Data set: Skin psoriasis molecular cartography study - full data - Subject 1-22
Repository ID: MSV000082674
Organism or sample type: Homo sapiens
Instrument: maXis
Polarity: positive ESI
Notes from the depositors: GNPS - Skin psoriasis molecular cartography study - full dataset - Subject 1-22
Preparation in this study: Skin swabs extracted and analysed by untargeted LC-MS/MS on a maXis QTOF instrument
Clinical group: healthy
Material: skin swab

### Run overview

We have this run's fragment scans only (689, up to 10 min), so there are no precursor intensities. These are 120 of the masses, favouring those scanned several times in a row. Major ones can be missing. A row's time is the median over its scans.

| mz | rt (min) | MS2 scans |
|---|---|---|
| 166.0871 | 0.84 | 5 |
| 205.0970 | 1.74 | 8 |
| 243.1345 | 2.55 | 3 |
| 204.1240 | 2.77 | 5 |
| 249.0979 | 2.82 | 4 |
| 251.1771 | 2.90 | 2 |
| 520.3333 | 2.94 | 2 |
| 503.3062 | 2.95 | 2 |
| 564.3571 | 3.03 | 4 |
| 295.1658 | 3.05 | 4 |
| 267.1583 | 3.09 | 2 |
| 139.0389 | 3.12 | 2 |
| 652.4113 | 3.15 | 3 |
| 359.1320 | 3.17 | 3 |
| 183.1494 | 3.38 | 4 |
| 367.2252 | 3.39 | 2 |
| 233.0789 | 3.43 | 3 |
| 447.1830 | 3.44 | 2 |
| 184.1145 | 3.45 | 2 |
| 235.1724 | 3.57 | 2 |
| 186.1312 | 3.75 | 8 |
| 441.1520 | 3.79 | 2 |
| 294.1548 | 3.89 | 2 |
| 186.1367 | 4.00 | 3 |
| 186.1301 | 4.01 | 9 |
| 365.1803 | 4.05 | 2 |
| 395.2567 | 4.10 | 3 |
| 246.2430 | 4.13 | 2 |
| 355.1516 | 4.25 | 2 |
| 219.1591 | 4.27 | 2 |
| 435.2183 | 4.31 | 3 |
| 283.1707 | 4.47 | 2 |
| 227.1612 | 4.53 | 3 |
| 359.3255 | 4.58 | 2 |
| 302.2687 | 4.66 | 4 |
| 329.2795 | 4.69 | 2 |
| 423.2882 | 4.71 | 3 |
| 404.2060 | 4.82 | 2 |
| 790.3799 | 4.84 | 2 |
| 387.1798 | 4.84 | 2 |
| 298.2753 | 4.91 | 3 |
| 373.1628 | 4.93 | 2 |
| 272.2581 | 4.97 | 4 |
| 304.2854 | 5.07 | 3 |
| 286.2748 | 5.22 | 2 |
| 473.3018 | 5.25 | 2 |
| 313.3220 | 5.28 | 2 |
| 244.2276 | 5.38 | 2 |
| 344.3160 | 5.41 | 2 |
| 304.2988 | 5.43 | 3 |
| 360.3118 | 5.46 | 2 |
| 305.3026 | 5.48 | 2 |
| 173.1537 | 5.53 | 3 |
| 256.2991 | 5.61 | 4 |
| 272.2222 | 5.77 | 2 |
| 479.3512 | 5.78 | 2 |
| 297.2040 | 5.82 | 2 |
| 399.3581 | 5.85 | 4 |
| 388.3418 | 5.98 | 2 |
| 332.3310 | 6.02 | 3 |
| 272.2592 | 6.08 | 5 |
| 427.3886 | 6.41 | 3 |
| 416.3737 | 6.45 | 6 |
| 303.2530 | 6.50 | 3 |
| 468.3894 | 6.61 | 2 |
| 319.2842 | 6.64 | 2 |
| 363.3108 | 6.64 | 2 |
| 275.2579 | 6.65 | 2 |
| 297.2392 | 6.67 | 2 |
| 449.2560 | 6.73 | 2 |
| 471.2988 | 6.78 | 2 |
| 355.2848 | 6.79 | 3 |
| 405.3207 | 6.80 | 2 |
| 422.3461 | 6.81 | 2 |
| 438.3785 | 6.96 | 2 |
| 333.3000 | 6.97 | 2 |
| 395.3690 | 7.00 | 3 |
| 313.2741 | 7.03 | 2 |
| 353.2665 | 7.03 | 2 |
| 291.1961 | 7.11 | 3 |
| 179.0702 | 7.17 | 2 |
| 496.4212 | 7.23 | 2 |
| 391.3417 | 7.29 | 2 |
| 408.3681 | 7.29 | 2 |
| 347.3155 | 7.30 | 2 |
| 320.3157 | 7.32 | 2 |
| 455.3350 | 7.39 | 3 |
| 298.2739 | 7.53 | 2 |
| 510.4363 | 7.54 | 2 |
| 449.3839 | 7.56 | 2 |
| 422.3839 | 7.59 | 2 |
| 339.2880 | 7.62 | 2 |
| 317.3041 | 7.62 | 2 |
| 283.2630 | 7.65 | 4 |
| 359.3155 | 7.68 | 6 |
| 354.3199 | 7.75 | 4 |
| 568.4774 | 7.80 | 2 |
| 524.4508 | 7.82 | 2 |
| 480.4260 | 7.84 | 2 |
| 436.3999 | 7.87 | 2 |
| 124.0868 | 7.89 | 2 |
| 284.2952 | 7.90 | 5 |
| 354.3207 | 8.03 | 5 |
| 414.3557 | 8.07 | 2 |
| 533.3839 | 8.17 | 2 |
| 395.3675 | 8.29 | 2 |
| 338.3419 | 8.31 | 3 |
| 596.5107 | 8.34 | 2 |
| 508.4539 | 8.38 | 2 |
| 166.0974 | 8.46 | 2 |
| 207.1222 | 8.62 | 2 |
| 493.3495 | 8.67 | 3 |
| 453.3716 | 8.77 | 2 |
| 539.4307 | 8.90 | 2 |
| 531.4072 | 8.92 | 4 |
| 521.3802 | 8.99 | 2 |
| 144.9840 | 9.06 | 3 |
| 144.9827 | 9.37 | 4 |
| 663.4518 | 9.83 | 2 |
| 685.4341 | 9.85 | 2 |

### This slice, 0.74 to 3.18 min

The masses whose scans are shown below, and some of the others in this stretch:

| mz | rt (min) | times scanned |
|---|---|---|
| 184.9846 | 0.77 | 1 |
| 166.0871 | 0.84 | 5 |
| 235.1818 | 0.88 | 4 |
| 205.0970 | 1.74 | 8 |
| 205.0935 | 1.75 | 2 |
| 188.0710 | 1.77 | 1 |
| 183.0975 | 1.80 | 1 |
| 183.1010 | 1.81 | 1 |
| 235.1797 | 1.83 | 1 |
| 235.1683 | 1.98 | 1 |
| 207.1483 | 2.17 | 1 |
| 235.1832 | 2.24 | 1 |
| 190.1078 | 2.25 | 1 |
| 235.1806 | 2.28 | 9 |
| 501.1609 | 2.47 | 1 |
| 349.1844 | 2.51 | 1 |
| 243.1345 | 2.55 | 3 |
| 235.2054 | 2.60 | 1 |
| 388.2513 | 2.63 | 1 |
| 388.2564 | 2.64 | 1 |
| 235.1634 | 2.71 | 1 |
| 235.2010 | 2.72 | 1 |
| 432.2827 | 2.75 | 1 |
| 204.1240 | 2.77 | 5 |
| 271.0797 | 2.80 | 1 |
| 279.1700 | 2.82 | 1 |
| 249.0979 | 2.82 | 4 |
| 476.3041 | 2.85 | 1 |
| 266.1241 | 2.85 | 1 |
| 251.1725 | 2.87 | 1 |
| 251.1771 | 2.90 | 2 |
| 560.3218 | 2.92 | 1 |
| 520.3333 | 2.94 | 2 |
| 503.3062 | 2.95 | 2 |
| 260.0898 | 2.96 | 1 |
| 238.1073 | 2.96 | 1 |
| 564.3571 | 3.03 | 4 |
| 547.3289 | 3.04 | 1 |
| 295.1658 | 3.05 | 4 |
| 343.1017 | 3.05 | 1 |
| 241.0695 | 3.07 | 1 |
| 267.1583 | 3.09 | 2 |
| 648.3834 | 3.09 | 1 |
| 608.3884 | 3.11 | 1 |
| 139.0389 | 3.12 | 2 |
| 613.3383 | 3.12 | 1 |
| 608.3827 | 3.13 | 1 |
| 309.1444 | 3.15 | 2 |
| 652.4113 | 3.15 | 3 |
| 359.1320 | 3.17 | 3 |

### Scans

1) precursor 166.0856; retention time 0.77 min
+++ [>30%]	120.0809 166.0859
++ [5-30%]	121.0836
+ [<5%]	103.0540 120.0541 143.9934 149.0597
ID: Phenylalanine, NC(Cc1ccccc1)C(=O)O; C9H11NO2, [M+H]+. No standard was run. (p = 0.93).
Possible structures for C9H11NO2 [M+H]+ (probability): Phenylalanine, NC(Cc1ccccc1)C(=O)O 0.93; other 0.07
Assigned peaks: 103.0540 C8H7+ (loss of CH5NO2); 120.0809 C8H10N+ phenylalanine immonium; 149.0597 C9H9O2+ (loss of NH3); 166.0859 C9H12NO2+ precursor

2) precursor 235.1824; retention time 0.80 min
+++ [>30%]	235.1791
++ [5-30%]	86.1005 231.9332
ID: Tentative composition C14H23N2O+. This scan alone may not settle the call.

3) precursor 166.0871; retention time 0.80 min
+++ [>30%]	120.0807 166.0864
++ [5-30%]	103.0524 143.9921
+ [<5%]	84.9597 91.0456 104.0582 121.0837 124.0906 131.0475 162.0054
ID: Likely Phenylalanine, NC(Cc1ccccc1)C(=O)O (C9H11NO2, [M+H]+). This scan alone may not settle the call. (p = 0.78).
Possible structures for C9H11NO2 [M+H]+ (probability): Phenylalanine, NC(Cc1ccccc1)C(=O)O 0.78; other 0.22
Assigned peaks: 120.0807 C8H10N+ phenylalanine immonium; 166.0864 C9H12NO2+ precursor

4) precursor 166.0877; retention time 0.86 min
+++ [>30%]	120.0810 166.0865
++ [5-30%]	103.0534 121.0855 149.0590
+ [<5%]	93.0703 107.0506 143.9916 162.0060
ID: Phenylalanine, NC(Cc1ccccc1)C(=O)O; C9H11NO2, [M+H]+. No standard was run. (p = 0.93). Class: Carboxylic acids and derivatives.
Possible structures for C9H11NO2 [M+H]+ (probability): Phenylalanine, NC(Cc1ccccc1)C(=O)O 0.93; other 0.07
Assigned peaks: 103.0534 C8H7+ (loss of CH5NO2); 120.0810 C8H10N+ phenylalanine immonium; 149.0590 C9H9O2+ (loss of NH3); 166.0865 C9H12NO2+ precursor

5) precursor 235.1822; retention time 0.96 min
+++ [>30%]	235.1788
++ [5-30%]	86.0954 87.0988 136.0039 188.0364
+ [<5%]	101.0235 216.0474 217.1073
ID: The ion is C14H23N2O+. This scan alone may not settle the call.

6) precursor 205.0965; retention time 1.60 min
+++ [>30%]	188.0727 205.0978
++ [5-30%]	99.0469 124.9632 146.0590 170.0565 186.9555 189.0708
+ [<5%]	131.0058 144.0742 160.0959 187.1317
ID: The ion is C11H13N2O2+. This scan alone may not settle the call.

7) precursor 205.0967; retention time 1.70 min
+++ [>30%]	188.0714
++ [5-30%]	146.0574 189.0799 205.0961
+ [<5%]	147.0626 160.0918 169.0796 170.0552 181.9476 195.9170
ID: Tentatively Tryptophan, NC(Cc1c[nH]c2ccccc12)C(=O)O (C11H12N2O2, [M+H]+). This scan alone may not settle the call. (p = 0.70).
Possible structures for C11H12N2O2 [M+H]+ (probability): Tryptophan, NC(Cc1c[nH]c2ccccc12)C(=O)O 0.70; 2-(1H-indol-3-ylmethylamino)acetic acid, O=C(O)CNCc1c[nH]c2ccccc12 0.04; other 0.26
Assigned peaks: 188.0714 C11H10NO2+ (loss of NH3); 205.0961 C11H13N2O2+ precursor

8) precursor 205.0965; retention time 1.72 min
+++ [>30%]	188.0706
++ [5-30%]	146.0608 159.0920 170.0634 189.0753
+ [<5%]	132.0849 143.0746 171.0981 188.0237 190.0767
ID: [M+H]+ of Tryptophan (C11H12N2O2); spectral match. NC(Cc1c[nH]c2ccccc12)C(=O)O The spectrum does not separate it from O=C(O)CNCc1c[nH]c2ccccc12.
Assigned peaks: 146.0608 C9H8NO+ (loss of C2H5NO); 159.0920 C10H11N2+ (loss of CH2O2); 188.0706 C11H10NO2+ (loss of NH3)

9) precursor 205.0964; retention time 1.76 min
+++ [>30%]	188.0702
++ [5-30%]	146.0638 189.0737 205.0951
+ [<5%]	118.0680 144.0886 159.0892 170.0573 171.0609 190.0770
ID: Likely Tryptophan, NC(Cc1c[nH]c2ccccc12)C(=O)O (C11H12N2O2, [M+H]+). This scan alone may not settle the call. (p = 0.71).
Possible structures for C11H12N2O2 [M+H]+ (probability): Tryptophan, NC(Cc1c[nH]c2ccccc12)C(=O)O 0.71; other 0.29
Assigned peaks: 188.0702 C11H10NO2+ (loss of NH3); 205.0951 C11H13N2O2+ precursor

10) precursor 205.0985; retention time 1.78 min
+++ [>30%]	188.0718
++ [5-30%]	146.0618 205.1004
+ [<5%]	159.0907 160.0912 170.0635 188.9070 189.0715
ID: [M+H]+ of Tryptophan (C11H12N2O2); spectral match. C(=O)(O)C(N)Cc1c[nH]c2ccccc12 The isomer O=C(O)CNCc1c[nH]c2ccccc12 fits about as well.
Assigned peaks: 159.0907 C10H11N2+ (loss of CH2O2); 188.0718 C11H10NO2+ (loss of NH3)

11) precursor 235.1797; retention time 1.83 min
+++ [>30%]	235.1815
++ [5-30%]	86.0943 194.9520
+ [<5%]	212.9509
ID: C14H23N2O+; most likely C14H22N2O as [M+H]+. No structure assigned.

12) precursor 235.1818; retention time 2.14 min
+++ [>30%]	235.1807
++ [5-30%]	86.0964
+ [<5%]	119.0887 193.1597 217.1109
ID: Tentative composition C14H23N2O+. (p = 0.52).
Assigned peaks: 86.0964 C5H12N+; 193.1597 C13H21O+ (loss of CH2N2); 235.1807 C14H23N2O+ precursor

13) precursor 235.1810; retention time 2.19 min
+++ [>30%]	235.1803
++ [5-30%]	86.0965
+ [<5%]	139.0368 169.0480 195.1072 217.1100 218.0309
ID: C14H23N2O+; most likely C14H22N2O as [M+H]+. No structure assigned. (p = 0.71).
Assigned peaks: 86.0965 C5H12N+; 235.1803 C14H23N2O+ precursor

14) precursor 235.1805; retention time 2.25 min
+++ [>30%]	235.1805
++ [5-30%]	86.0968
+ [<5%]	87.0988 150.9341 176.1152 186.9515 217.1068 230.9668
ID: C14H23N2O+; most likely C14H22N2O as [M+H]+. No structure assigned. This scan alone may not settle the call. (p = 0.92).
Assigned peaks: 86.0968 C5H12N+; 235.1805 C14H23N2O+ precursor

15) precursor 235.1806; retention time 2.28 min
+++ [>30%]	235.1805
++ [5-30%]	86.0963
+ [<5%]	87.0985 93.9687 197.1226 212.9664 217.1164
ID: C14H23N2O+; most likely C14H22N2O as [M+H]+. No structure assigned. This scan alone may not settle the call. (p = 0.92).
Assigned peaks: 86.0963 C5H12N+; 235.1805 C14H23N2O+ precursor

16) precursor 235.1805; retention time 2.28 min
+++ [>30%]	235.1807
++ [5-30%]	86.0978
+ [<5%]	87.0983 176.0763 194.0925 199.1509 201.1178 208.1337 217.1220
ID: The ion is C14H23N2O+. This scan alone may not settle the call.

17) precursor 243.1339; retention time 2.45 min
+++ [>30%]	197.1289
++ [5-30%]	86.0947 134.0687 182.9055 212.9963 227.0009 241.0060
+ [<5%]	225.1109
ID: Tentative formulas, best first: C11H19N2O4+, score 0.36. Mass differences fit CH2O2 to 197.1289.

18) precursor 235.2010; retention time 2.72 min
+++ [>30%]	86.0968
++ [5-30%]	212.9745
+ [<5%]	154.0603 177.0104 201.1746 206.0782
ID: Tentative formulas, best first: C11H27N2O3+, score 0.15. Fragments with one fitting formula: 86.0968 C5H12N+. Often a marker: 86.0968 (leucine or isoleucine immonium); isomers are possible.

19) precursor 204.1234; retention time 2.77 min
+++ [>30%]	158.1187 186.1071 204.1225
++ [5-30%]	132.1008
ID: The ion is C9H18NO4+.

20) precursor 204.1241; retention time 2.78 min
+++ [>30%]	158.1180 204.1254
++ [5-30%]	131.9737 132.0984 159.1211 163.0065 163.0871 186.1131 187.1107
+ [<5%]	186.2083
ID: Tentative formulas, best first: C9H18NO4+, score 0.85. The first would be C9H17NO4 as [M+H]+. If C9H18NO4+: fragment formulas: 186.1131 C9H16NO3+, 158.1180 C8H16NO2+. Mass differences fit H2O to 186.1131, CH2O2 to 158.1180.

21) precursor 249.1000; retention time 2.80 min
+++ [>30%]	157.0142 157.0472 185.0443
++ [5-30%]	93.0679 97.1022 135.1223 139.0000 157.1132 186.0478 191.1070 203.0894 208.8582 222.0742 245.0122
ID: Fragments with one fitting formula: 97.1022 C7H13+.

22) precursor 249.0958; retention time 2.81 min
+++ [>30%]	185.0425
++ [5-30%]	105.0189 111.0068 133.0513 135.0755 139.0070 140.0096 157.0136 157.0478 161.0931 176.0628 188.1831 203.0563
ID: Tentative composition C10H17O7+. This scan alone may not settle the call. Some main peaks are unassigned, so the spectrum may be mixed.

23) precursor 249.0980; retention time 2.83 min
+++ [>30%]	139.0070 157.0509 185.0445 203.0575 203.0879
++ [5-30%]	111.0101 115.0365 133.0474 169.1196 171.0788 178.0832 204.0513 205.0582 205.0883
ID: The ion is C10H17O7+. This scan alone may not settle the call.

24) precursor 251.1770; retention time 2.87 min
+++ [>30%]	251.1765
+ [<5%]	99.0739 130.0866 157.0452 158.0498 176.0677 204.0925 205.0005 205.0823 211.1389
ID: Tentative composition C14H23N2O2+. This scan alone may not settle the call.

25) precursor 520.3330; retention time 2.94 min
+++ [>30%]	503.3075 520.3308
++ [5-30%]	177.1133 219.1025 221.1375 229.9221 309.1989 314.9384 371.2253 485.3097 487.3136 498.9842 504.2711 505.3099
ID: The ion is C22H50NO12+. This scan alone may not settle the call.

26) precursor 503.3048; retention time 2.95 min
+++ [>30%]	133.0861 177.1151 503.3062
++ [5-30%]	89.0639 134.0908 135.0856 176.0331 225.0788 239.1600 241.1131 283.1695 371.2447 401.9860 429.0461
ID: The ion is C22H47O12+.

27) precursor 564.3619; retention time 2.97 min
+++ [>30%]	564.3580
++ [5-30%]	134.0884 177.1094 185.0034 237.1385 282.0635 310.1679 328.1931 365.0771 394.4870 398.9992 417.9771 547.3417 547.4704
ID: Tentative composition C24H54NO13+. This scan alone may not settle the call.

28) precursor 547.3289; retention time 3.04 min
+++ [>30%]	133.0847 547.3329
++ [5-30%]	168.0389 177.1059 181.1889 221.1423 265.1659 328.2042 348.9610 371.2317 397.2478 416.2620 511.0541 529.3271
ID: Likely dodecaethylene glycol, OCCOCCOCCOCCOCCOCCOCCOCCOCCOCCOCCOCCO (C24H50O13, [M+H]+).

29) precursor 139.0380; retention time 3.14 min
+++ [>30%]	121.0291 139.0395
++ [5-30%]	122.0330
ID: Tentatively Salicylic acid, O=C(O)c1ccccc1O (C7H6O3, [M+H]+). (p = 0.57).
Possible structures for C7H6O3 [M+H]+ (probability): Salicylic acid, O=C(O)c1ccccc1O 0.57; 4-oxocyclohexa-1,5-diene-1-carboxylic acid, O=C1C=CC(C(=O)O)=CC1 0.04; other 0.39
Assigned peaks: 121.0291 C7H5O2+ (loss of H2O); 139.0395 C7H7O3+ precursor

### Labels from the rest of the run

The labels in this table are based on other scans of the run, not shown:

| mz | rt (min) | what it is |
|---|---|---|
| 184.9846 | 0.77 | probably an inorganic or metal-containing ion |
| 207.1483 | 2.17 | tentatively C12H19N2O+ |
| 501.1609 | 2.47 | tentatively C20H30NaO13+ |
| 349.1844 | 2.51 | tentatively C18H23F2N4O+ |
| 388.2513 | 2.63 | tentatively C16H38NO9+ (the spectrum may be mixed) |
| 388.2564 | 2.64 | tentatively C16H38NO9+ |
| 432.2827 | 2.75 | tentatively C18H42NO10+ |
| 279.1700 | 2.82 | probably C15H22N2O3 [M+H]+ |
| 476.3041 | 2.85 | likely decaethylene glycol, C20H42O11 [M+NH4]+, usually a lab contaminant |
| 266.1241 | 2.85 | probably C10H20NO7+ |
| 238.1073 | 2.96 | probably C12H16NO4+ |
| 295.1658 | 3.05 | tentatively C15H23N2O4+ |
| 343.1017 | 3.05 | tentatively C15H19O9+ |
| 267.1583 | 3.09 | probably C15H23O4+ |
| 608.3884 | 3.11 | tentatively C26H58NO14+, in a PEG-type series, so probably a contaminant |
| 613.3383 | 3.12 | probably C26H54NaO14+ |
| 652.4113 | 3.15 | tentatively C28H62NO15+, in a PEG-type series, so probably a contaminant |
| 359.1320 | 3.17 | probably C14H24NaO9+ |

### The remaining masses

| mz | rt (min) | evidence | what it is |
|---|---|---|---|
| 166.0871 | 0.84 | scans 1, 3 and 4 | Phenylalanine, C9H11NO2 [M+H]+ |
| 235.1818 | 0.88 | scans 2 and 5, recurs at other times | tentatively C14H23N2O+ (perhaps background, or a peak's tail) |
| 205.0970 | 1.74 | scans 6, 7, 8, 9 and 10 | putatively Tryptophan or an isomer, C11H12N2O2 [M+H]+ |
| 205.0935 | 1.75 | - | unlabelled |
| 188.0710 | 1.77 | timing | probably [M+H-NH3]+ of the molecule that gives 205.0970 (putatively Tryptophan or an isomer) |
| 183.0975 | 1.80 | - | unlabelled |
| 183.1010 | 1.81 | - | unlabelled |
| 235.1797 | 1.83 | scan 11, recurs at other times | probably C14H22N2O [M+H]+ (perhaps background, or a peak's tail) |
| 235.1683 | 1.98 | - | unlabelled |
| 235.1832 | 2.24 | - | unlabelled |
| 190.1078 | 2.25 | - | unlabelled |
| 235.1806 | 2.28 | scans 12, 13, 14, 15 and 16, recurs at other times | probably C14H22N2O [M+H]+ (perhaps background, or a peak's tail) |
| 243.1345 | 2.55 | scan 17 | unlabelled |
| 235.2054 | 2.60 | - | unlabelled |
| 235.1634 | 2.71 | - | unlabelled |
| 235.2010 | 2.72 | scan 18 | unlabelled |
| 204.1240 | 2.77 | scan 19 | probably C9H18NO4+ |
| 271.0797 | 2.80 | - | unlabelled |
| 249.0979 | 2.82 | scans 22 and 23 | tentatively C10H17O7+ (the spectrum may be mixed) |
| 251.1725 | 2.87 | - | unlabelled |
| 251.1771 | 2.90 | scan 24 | tentatively C14H23N2O2+ |
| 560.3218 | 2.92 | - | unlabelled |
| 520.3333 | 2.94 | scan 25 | probably C22H50NO12+, in a PEG-type series, so probably a contaminant |
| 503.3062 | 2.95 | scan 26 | probably C22H47O12+ |
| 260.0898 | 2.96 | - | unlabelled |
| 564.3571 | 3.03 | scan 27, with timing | probably [M+NH4]+ of the molecule that gives 547.3289 (likely dodecaethylene glycol), usually a lab contaminant |
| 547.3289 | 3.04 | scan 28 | likely dodecaethylene glycol, C24H50O13 [M+H]+, usually a lab contaminant |
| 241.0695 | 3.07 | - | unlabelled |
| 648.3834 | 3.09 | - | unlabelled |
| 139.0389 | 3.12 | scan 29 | tentatively Salicylic acid, C7H6O3 [M+H]+ |
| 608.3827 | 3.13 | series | probably an ethoxylated polymer, in a series with steps of C2H4O |
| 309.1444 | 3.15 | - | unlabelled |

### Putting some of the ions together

- At 1.74 min, 2 masses probably come from one molecule, putatively Tryptophan or an isomer (C11H12N2O2): 205.0970 [M+H]+ and 188.0710 [M+H-NH3]+.
- At 3.04 min, 2 masses probably come from one molecule, likely dodecaethylene glycol (C24H50O13), usually a lab contaminant: 547.3289 [M+H]+ and 564.3571 [M+NH4]+.